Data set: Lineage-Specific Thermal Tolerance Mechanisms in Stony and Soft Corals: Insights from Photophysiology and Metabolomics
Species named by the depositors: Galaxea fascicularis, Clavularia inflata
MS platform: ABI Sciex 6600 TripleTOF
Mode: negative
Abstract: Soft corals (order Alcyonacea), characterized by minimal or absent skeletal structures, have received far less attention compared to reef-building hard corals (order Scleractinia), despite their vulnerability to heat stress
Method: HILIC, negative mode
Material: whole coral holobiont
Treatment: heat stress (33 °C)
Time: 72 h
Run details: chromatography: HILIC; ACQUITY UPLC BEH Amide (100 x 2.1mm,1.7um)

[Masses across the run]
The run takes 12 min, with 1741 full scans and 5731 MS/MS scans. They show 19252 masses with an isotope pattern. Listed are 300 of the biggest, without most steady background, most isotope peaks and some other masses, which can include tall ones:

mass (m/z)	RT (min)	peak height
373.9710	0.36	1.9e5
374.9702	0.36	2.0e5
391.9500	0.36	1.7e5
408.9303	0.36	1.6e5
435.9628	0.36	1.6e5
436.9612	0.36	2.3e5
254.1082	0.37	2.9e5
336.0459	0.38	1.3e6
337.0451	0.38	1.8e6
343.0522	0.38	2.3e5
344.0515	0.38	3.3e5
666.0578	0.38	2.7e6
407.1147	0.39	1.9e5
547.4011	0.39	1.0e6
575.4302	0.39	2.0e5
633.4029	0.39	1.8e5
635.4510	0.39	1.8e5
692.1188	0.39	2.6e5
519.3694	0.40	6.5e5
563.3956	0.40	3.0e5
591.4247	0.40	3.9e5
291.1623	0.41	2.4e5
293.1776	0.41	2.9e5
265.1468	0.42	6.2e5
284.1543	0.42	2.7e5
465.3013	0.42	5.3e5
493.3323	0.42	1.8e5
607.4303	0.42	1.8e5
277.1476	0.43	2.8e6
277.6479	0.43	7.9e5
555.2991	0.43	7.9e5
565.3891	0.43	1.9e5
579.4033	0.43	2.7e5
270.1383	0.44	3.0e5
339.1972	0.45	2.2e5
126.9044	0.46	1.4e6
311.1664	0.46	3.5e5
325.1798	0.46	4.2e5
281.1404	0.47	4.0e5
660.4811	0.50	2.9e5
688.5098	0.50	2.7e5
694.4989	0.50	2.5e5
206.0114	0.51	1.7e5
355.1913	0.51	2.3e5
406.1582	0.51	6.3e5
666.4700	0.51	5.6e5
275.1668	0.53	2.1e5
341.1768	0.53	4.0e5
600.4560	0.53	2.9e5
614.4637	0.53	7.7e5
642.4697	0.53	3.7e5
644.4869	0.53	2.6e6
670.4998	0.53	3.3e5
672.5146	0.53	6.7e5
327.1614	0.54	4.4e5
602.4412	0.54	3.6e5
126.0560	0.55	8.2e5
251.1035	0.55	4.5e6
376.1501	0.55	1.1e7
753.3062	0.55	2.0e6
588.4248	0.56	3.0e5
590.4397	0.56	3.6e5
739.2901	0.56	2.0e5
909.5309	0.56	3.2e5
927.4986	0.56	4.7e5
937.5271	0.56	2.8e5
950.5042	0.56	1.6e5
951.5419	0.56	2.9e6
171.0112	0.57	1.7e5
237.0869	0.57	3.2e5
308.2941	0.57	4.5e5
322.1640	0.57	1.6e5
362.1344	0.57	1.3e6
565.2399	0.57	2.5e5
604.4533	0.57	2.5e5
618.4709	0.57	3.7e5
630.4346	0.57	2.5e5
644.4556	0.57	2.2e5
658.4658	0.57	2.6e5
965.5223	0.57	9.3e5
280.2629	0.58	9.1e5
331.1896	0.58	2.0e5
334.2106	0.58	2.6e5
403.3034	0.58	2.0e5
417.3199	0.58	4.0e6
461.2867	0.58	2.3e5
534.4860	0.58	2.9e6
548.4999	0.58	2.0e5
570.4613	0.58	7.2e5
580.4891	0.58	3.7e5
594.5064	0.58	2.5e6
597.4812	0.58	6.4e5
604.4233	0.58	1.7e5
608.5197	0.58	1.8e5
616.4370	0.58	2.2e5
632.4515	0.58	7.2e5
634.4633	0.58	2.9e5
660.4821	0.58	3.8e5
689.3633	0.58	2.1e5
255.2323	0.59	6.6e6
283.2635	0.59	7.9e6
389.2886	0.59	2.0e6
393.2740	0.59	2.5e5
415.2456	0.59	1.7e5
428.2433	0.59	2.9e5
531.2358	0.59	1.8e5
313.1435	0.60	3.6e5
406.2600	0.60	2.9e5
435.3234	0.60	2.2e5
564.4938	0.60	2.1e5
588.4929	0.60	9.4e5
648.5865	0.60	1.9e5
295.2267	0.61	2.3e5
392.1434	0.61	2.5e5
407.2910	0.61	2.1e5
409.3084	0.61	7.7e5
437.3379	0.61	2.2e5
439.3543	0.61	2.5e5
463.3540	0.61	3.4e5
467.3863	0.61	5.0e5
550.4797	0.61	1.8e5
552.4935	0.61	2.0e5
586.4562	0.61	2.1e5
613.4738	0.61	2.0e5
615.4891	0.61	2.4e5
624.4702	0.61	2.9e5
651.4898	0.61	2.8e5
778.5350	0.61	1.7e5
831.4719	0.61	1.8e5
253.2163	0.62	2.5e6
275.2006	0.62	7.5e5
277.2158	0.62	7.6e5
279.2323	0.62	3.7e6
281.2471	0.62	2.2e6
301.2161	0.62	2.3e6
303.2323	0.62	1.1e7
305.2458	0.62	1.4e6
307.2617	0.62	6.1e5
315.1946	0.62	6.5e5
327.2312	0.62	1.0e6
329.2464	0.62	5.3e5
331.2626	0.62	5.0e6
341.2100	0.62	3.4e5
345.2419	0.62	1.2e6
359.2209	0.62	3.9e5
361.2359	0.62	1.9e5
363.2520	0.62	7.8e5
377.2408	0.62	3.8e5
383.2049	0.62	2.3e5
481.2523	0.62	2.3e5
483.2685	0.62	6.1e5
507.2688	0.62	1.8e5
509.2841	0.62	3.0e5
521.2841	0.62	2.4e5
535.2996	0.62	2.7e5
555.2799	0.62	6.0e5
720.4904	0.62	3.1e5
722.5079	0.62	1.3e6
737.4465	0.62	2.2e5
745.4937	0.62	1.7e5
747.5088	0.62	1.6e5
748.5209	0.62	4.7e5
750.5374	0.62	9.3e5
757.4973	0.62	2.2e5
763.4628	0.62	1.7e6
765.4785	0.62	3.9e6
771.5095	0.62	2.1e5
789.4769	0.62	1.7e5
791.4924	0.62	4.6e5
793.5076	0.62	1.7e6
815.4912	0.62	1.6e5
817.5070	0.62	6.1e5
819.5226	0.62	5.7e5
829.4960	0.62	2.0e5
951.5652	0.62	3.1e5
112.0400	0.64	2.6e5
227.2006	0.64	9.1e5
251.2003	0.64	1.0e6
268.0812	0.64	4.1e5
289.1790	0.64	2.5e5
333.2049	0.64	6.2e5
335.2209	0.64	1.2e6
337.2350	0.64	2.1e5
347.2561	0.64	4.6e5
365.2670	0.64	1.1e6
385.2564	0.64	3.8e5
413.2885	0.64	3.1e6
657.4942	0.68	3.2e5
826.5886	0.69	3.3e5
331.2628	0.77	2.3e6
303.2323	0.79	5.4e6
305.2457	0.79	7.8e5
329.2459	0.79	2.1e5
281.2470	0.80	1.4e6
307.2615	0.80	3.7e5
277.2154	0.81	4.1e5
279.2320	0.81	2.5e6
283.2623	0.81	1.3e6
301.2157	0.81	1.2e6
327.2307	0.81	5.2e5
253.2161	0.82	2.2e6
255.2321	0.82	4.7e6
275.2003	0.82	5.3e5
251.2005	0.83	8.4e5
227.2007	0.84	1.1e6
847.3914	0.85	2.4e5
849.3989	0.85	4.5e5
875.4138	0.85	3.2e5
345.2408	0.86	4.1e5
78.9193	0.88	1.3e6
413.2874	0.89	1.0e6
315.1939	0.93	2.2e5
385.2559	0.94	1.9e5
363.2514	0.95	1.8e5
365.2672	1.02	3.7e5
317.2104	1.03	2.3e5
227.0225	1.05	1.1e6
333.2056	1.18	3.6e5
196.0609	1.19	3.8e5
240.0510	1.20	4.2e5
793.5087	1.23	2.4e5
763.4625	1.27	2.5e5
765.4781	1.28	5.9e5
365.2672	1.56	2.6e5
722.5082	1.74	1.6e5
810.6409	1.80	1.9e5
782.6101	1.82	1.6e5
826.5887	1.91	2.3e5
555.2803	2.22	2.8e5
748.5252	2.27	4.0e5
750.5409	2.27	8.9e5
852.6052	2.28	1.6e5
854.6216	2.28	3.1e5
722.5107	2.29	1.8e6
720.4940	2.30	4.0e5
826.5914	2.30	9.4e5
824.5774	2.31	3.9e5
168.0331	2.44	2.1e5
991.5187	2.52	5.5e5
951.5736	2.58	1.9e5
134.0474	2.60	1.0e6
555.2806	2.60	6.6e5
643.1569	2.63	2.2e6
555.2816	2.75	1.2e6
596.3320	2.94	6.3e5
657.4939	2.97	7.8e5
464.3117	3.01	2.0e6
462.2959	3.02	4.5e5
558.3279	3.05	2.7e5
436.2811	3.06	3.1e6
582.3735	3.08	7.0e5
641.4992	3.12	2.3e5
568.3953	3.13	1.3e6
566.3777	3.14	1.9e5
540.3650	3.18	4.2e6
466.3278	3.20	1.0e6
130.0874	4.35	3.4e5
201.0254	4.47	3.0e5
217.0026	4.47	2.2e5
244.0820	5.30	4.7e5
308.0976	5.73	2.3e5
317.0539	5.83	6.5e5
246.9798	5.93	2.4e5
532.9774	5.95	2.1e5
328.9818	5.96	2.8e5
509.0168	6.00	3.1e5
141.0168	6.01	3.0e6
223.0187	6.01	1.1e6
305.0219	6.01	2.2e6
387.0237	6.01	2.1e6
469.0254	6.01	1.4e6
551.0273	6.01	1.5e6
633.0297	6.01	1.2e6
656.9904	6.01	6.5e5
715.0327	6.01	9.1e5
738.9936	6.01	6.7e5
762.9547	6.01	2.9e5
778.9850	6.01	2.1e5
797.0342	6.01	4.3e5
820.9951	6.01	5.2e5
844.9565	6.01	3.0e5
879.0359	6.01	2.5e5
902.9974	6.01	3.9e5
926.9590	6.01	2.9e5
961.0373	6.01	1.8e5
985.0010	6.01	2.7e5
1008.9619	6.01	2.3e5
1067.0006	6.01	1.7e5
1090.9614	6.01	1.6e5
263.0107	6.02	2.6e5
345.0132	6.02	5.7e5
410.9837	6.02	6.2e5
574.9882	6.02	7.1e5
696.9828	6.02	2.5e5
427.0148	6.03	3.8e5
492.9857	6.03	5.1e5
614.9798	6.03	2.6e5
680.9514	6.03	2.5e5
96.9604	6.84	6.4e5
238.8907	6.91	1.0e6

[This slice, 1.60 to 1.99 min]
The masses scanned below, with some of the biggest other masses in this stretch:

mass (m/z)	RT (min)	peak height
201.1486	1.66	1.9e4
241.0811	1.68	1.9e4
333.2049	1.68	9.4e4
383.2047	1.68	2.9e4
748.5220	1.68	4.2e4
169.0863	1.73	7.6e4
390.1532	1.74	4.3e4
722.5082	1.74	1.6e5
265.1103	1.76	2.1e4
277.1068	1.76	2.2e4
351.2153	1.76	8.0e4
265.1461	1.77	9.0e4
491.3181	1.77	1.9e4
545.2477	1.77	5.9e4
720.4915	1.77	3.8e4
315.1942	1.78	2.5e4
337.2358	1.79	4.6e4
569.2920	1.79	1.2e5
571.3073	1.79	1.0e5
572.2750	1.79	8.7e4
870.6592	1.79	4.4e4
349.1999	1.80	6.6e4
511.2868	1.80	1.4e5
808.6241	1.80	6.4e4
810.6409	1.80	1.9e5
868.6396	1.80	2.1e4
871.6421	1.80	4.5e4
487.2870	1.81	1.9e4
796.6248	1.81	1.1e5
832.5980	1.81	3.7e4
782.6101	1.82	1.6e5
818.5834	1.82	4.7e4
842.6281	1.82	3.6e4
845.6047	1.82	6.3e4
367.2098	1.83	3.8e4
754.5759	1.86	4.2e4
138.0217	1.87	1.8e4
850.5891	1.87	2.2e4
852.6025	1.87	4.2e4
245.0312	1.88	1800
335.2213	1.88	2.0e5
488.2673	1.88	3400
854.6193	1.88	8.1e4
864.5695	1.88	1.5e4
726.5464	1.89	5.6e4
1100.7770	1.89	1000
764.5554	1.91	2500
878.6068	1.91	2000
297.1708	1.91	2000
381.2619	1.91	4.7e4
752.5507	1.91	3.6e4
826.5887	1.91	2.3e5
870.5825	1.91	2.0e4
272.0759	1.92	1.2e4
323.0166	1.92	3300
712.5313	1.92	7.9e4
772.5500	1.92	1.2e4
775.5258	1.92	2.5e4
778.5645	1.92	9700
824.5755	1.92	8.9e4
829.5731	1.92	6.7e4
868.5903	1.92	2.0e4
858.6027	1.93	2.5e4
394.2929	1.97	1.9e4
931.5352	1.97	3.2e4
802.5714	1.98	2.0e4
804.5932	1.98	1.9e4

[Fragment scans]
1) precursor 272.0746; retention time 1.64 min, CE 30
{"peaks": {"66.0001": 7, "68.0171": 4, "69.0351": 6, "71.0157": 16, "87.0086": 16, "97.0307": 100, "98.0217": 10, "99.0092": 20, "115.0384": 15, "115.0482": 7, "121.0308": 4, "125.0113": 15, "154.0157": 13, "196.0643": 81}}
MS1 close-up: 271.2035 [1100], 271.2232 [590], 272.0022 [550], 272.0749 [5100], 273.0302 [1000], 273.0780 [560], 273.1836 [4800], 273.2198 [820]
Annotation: Ion formula probably C11H14NO7-. A better scan would help confirm this. (p = 0.69).
Fragment ions:
  154.0157 = C6H4NO4-
  115.0384 = C5H7O3-
  99.0092 = C4H3O3-
  97.0307 = C5H5O2-
  87.0086 = C3H3O3-
  69.0351 = C4H5O-

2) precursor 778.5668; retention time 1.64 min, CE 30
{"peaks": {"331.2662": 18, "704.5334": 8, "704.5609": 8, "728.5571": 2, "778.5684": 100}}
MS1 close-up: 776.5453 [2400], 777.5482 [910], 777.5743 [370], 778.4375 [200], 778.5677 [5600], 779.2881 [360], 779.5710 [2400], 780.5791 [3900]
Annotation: Ion formula probably C45H81NO7P-. Another ion of the same compound would help confirm this. (p = 0.75).
Fragment ions:
  778.5684 = C45H81NO7P- precursor
  728.5571 = C41H79NO7P- loss of C4H2
  704.5334 = C42H75NO5P- loss of C3H6O2
  331.2662 = C22H35O2-

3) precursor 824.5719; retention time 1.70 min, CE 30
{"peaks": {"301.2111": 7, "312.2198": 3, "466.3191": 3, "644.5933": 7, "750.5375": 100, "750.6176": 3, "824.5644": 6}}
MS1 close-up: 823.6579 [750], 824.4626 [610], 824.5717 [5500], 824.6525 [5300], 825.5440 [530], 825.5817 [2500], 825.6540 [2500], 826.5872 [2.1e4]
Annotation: Ion formula probably C46H83NO9P-. (p = 0.82) The spectrum may be mixed.
Fragment ions:
  750.5375 = C43H77NO7P- loss of C3H6O2

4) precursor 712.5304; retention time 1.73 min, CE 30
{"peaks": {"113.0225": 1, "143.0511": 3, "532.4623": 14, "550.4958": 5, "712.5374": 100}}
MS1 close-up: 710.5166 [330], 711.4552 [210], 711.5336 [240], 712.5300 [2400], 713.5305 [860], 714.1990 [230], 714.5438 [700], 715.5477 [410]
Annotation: Likely the lipid HexCer 34:2;O3 (C40H75NO9, [M-H]-). A better scan would help confirm this. (p = 0.77).
Fragment ions:
  712.5374 = C40H74NO9- precursor
  550.4958 = C38H64NO-
  143.0511 = C10H7O-

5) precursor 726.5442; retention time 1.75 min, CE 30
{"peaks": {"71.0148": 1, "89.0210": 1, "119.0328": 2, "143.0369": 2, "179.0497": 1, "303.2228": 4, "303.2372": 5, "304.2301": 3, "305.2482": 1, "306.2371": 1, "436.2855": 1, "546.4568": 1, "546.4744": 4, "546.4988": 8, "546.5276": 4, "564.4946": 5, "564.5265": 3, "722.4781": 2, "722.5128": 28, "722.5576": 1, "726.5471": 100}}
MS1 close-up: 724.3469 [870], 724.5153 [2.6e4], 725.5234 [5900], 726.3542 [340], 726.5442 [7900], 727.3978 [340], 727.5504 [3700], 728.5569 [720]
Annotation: Composition C41H76NO9-; not identified further. A better scan would help confirm this.

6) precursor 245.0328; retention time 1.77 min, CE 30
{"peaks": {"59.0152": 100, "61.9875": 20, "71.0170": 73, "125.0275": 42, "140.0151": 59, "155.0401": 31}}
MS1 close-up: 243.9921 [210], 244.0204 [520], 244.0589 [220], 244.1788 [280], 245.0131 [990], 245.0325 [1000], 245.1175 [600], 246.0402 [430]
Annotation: Fragments with one fitting formula: 59.0152 C2H3O2-. Candidate ion formulas, none certain: C6H15O6P2- 0.38. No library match. The spectrum may be mixed.

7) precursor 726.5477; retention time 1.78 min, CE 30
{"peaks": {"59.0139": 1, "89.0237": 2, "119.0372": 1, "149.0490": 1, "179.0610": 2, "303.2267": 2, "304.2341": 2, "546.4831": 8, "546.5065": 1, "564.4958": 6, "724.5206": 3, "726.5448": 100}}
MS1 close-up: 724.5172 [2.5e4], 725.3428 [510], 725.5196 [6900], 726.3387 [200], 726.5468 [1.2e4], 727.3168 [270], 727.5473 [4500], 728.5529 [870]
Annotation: Likely the lipid HexCer 35:2;O3 (C41H77NO9, [M-H]-). (p = 0.88).
Fragment ions:
  726.5448 = C41H76NO9- precursor
  564.4958 = C35H66NO4-
  546.4831 = C35H64NO3-
  89.0237 = C3H5O3-
  59.0139 = C2H3O2-

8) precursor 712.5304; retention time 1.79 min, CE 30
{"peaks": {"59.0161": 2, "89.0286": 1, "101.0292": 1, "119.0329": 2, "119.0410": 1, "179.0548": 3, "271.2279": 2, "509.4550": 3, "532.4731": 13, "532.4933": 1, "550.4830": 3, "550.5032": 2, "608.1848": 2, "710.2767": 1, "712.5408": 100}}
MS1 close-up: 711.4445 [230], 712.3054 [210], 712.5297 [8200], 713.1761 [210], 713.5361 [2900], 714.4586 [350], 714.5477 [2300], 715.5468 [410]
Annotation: C40H74NO9-; most likely C40H75NO9 as [M-H]-. No structure assigned. (p = 0.95). Likely class: Sphingolipids.
Fragment ions:
  712.5408 = C40H74NO9- precursor
  550.5032 = C38H64NO-
  550.4830 = C34H64NO4-
  532.4933 = C31H66NO5-
  532.4731 = C34H62NO3-
  509.4550 = C32H61O4-
  271.2279 = C16H31O3-
  179.0548 = C6H11O6-

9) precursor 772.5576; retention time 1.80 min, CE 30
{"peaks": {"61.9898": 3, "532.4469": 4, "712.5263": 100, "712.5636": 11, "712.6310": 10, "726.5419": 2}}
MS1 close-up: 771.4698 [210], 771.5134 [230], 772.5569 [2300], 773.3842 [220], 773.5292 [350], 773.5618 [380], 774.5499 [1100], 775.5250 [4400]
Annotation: Appears at about the same time as scan 4, and the two masses fit one molecule, C40H75NO9, as [M-H]- there and [M+CH3COO]- here. The ion is then C42H78NO11-.

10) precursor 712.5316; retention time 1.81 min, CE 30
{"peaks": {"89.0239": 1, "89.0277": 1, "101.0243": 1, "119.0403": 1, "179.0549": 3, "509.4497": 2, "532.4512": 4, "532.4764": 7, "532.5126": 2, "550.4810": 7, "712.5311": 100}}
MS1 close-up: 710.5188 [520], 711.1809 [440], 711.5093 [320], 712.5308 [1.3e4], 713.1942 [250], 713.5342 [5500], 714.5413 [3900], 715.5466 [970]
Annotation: C40H74NO9-; most likely C40H75NO9 as [M-H]-. No structure assigned. (p = 0.93).
Fragment ions:
  712.5311 = C40H74NO9- precursor
  550.4810 = C34H64NO4-
  532.5126 = C35H66NO2-
  532.4764 = C34H62NO3-
  532.4512 = C37H58NO-
  179.0549 = C6H11O6-
  101.0243 = C4H5O3-
  89.0239 = C3H5O3-

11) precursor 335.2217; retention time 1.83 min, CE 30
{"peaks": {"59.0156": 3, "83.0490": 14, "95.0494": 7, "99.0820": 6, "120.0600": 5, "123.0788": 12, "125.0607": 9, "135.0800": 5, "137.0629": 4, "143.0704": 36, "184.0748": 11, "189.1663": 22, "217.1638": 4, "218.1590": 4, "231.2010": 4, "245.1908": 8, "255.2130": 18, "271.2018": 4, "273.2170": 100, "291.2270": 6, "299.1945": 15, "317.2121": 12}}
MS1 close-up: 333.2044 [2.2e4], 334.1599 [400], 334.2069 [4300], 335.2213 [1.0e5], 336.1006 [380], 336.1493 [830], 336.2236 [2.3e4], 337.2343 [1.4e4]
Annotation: C20H31O4-; most likely C20H32O4 as [M-H]-. No structure assigned. Some main peaks are unassigned, so the spectrum may be mixed.

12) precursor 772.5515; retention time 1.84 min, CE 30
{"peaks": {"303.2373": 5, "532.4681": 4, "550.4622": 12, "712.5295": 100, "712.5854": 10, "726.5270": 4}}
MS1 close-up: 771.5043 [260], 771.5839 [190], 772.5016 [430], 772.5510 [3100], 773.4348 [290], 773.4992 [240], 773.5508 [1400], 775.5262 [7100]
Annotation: Comes out with scan 4, and together they fit one molecule, C40H75NO9, as [M-H]- there and [M+CH3COO]- here. That would make the ion C42H78NO11-.
Fragment ions:
  712.5295 = C40H74NO9- loss of C2H4O2

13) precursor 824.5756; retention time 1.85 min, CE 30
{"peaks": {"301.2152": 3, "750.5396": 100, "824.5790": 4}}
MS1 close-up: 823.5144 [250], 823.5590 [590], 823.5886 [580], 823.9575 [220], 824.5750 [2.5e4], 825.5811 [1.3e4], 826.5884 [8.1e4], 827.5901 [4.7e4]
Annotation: Composition C46H83NO9P-; not identified further. A better scan would help confirm this. (p = 0.97).
Fragment ions:
  824.5790 = C46H83NO9P- precursor
  750.5396 = C43H77NO7P- loss of C3H6O2

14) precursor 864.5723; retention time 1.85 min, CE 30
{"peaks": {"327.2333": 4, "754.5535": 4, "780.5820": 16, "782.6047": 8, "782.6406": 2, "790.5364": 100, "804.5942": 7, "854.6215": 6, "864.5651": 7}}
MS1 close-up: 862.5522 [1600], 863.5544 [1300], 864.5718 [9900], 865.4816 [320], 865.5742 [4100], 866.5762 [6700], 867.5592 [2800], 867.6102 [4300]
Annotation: A weak lead: PC 38:6, C46H80NO8P, [M+CH3COO]-. (p = 0.53).
Fragment ions:
  864.5651 = C48H83NO10P- precursor
  790.5364 = C45H77NO8P- loss of C3H6O2
  780.5820 = C48H78NO7-

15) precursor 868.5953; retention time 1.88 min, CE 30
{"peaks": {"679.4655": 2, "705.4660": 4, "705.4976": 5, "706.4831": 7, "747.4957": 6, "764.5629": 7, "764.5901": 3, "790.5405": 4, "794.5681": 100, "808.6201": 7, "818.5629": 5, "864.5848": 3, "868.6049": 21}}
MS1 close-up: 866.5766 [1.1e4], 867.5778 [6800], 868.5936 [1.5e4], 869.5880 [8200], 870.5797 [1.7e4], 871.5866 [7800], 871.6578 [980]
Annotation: C48H87NO10P-; most likely C46H84NO8P as [M+CH3COO]-. No structure assigned. A better scan would help confirm this. (p = 0.76).
Fragment ions:
  868.6049 = C48H87NO10P- precursor
  818.5629 = C47H81NO8P-
  794.5681 = C45H81NO8P- loss of C3H6O2

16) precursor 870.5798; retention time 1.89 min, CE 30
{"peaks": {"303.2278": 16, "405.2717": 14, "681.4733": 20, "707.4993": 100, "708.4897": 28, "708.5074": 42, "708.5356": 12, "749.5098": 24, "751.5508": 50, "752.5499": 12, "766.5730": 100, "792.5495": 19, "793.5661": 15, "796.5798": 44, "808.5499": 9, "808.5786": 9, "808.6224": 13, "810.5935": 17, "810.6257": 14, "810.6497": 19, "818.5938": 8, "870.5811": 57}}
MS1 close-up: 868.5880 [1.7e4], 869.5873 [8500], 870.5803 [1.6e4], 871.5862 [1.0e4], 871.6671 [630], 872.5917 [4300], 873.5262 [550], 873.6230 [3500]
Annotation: Ion formula probably C47H85NO11P-. Another ion of the same compound would help confirm this. (p = 0.78).
Fragment ions:
  870.5811 = C47H85NO11P- precursor
  808.5786 = C46H83NO8P- loss of CH2O3
  796.5798 = C45H83NO8P- loss of C2H2O3
  792.5495 = C45H79NO8P- loss of C2H6O3
  766.5730 = C44H81NO7P-
  751.5508 = C40H80O10P-
  749.5098 = C43H74O8P-
  708.5356 = C41H75NO6P-
  707.4993 = C41H72O7P-
  681.4733 = C35H70O10P-

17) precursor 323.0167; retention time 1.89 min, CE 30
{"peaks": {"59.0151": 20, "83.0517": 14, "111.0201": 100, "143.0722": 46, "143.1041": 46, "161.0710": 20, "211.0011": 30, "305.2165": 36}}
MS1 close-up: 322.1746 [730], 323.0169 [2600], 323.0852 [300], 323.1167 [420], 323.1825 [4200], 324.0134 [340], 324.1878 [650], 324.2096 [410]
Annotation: C9H11N2O9S-; most likely C9H12N2O9S as [M-H]-. No structure assigned. A better scan would help confirm this. (p = 0.90) The spectrum may be mixed.
Candidates for C9H12N2O9S [M-H]-, with the chance of each:
  O=c1ccn(C2OC(CO)C(OS(=O)(=O)O)C2O)c(=O)[nH]1: 0.12
  O=c1ccn(C2OC(COS(=O)(=O)O)C(O)C2O)c(=O)[nH]1: 0.11
  something else: 0.77
Fragment ions:
  143.0722 = C7H11O3-
  111.0201 = C4H3N2O2-
  59.0151 = C2H3O2-

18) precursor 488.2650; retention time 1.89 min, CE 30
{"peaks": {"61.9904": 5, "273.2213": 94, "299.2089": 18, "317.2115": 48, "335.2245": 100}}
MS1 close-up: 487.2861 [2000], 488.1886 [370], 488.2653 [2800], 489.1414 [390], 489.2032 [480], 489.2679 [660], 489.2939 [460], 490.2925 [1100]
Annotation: Candidate ion formulas, none certain: C27H38NO7- 0.37. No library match.

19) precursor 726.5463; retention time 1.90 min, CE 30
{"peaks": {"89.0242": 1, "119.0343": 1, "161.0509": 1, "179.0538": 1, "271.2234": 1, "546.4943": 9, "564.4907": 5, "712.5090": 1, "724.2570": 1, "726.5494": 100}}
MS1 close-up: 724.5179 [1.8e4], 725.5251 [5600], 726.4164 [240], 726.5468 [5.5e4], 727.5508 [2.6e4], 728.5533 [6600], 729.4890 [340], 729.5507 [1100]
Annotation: Composition C41H76NO9-; not identified further. A better scan would help confirm this.

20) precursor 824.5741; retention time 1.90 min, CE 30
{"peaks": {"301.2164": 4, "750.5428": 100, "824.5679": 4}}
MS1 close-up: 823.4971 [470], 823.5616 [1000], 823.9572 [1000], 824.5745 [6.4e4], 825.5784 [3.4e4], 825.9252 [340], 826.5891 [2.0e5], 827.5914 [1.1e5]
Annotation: Composition C46H83NO9P-; not identified further. A better scan would help confirm this. (p = 0.97).
Fragment ions:
  750.5428 = C43H77NO7P- loss of C3H6O2

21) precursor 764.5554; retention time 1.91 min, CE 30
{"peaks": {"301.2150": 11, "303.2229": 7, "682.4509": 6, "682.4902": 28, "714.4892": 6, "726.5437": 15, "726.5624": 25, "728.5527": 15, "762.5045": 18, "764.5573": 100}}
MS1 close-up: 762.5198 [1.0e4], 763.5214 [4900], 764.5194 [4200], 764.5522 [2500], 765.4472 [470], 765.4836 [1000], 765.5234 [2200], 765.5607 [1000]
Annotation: Ion formula probably C44H79NO7P-. Another ion of the same compound would help confirm this. The spectrum may be mixed.

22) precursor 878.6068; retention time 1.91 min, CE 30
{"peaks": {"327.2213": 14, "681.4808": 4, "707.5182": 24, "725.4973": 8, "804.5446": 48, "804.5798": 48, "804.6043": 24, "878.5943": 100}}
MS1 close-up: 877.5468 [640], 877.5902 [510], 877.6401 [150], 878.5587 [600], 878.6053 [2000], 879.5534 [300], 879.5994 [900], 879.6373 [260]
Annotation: Ion formula probably C47H89ClNO11-. Another ion of the same compound would help confirm this. (p = 0.80).
Fragment ions:
  804.6043 = C45H87ClNO8- loss of C2H2O3
  804.5798 = C44H83ClNO9- loss of C3H6O2
  804.5446 = C43H79ClNO10- loss of C4H10O
  725.4973 = C38H74ClO10-
  707.5182 = C39H76ClO8-

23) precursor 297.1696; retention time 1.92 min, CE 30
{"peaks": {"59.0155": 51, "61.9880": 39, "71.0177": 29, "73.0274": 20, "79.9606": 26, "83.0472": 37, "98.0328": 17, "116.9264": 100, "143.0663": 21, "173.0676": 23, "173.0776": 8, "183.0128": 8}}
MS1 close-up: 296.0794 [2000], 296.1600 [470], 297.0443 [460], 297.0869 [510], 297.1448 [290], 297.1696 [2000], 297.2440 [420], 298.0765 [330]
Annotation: Ion formula probably C16H25O5-. Some main peaks are unassigned, so the spectrum may be mixed. The spectrum may be mixed.

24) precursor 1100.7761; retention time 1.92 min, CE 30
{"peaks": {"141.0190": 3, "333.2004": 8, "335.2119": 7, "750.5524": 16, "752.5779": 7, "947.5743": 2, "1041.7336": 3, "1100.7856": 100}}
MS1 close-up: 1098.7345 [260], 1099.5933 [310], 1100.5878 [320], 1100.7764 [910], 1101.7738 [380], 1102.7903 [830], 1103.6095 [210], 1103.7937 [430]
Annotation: Ion formula probably C64H109NO11P-. The selected precursor is its M+2 isotope peak. (p = 0.63)

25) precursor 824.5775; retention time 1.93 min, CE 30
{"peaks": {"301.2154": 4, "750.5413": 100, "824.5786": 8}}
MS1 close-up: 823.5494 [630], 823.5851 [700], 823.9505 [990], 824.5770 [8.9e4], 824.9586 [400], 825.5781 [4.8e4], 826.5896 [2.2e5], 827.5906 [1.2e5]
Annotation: Likely the lipid PC O-36:5 (C44H80NO7P, [M+CH3COO]-). (p = 0.82).
Fragment ions:
  824.5786 = C46H83NO9P- precursor
  750.5413 = C43H77NO7P- loss of C3H6O2

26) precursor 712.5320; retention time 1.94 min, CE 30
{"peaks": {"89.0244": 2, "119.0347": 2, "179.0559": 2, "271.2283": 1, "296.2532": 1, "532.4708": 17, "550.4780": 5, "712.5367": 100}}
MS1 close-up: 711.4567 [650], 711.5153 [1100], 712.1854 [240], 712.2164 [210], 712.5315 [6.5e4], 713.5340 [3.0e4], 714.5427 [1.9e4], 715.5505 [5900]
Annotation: Composition C40H74NO9-; not identified further. (p = 1.00). Likely class: Sphingolipids.
Fragment ions:
  712.5367 = C40H74NO9- precursor
  550.4780 = C34H64NO4-
  532.4708 = C34H62NO3-
  179.0559 = C6H11O6-
  119.0347 = C4H7O4-
  89.0244 = C3H5O3-

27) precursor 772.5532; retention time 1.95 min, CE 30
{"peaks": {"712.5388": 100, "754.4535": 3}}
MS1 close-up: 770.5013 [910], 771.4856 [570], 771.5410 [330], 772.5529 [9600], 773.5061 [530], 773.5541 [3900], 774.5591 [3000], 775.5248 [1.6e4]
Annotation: This mass peaks at the same time as that of scan 4, and the two masses fit one molecule, C40H75NO9, as [M-H]- there and [M+CH3COO]- here. So this ion is probably C42H78NO11-.
Fragment ions:
  712.5388 = C40H74NO9- loss of C2H4O2

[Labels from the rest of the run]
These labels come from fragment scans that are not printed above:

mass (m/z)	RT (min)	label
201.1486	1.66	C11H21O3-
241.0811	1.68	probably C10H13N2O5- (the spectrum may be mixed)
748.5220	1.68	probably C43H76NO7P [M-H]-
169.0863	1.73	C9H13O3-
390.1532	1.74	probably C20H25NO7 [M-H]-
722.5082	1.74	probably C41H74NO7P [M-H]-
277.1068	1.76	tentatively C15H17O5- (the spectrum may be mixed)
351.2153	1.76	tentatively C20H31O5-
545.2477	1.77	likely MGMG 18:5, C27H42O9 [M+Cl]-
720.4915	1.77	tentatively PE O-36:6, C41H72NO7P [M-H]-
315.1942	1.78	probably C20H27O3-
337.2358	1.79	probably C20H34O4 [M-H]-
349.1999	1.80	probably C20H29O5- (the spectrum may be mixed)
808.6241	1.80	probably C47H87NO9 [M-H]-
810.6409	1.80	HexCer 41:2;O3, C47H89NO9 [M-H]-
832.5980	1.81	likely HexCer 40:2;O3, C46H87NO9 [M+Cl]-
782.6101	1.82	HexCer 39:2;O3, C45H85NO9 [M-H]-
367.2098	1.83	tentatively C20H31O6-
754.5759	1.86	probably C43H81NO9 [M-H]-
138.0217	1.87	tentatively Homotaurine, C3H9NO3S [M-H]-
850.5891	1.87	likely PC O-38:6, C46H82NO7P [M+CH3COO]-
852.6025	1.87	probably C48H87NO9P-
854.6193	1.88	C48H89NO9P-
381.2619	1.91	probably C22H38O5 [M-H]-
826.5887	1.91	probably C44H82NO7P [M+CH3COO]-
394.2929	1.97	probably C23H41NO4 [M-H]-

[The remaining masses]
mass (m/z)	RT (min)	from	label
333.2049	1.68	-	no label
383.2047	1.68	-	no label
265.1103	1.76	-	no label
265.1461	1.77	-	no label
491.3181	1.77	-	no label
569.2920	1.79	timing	probably [M+CH3COO]- of the molecule that gives 545.2477 (likely MGMG 18:5)
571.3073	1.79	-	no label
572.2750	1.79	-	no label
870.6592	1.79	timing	probably [M+CH3COO]- of the molecule that gives 810.6409 (HexCer 41:2;O3)
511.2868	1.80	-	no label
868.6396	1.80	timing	probably [M+CH3COO]- of the molecule that gives 808.6241 (C47H87NO9)
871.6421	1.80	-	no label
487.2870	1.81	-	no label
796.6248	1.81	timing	probably [M-H]- of the molecule that gives 832.5980 (likely HexCer 40:2;O3)
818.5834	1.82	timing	probably [M+Cl]- of the molecule that gives 782.6101 (HexCer 39:2;O3)
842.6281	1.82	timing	probably [M+CH3COO]- of the molecule that gives 782.6101 (HexCer 39:2;O3)
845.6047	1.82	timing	probably [M+NO3]- of the molecule that gives 782.6101 (HexCer 39:2;O3)
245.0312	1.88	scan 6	no label
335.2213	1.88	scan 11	probably C20H32O4 [M-H]- (the spectrum may be mixed)
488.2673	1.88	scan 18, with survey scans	probably an isotope peak of 485.2708
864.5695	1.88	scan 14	tentatively PC 38:6, C46H80NO8P [M+CH3COO]-
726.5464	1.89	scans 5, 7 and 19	likely HexCer 35:2;O3, C41H77NO9 [M-H]-
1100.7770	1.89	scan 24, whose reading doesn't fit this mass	no label
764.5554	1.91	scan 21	tentatively C44H79NO7P- (the spectrum may be mixed)
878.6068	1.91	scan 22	tentatively C47H89ClNO11-
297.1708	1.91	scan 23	tentatively C16H25O5- (the spectrum may be mixed)
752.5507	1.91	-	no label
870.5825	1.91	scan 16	tentatively C47H85NO11P-
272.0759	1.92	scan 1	tentatively C11H14NO7-
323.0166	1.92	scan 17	probably C9H12N2O9S [M-H]- (the spectrum may be mixed)
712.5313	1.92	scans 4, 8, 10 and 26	likely HexCer 34:2;O3, C40H75NO9 [M-H]-
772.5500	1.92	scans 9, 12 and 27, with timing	probably [M+CH3COO]- of the molecule that gives 712.5313 (likely HexCer 34:2;O3)
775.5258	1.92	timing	probably [M+NO3]- of the molecule that gives 712.5313 (likely HexCer 34:2;O3)
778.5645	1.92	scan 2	tentatively C45H81NO7P-
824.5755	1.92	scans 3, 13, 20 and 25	likely PC O-36:5, C44H80NO7P [M+CH3COO]-
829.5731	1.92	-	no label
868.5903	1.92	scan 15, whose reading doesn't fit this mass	no label
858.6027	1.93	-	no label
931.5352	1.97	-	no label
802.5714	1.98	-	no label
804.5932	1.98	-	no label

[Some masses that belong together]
- At 1.77 min, 2 masses probably come from one molecule, likely MGMG 18:5 (C27H42O9): 545.2477 [M+Cl]- and 569.2920 [M+CH3COO]-.
- At 1.80 min, 2 masses probably come from one molecule, HexCer 41:2;O3 (C47H89NO9): 810.6409 [M-H]- and 870.6592 [M+CH3COO]-.
- At 1.80 min, 2 masses probably come from one molecule, C47H87NO9: 808.6241 [M-H]- and 868.6396 [M+CH3COO]-.
- At 1.81 min, 2 masses probably come from one molecule, likely HexCer 40:2;O3 (C46H87NO9): 832.5980 [M+Cl]- and 796.6248 [M-H]-.
- At 1.82 min, 4 masses probably come from one molecule, HexCer 39:2;O3 (C45H85NO9): 782.6101 [M-H]-, 842.6281 [M+CH3COO]-, 818.5834 [M+Cl]- and 845.6047 [M+NO3]-.
- At 1.92 min, 3 masses probably come from one molecule, likely HexCer 34:2;O3 (C40H75NO9): 712.5313 [M-H]-, 772.5500 [M+CH3COO]- and 775.5258 [M+NO3]-.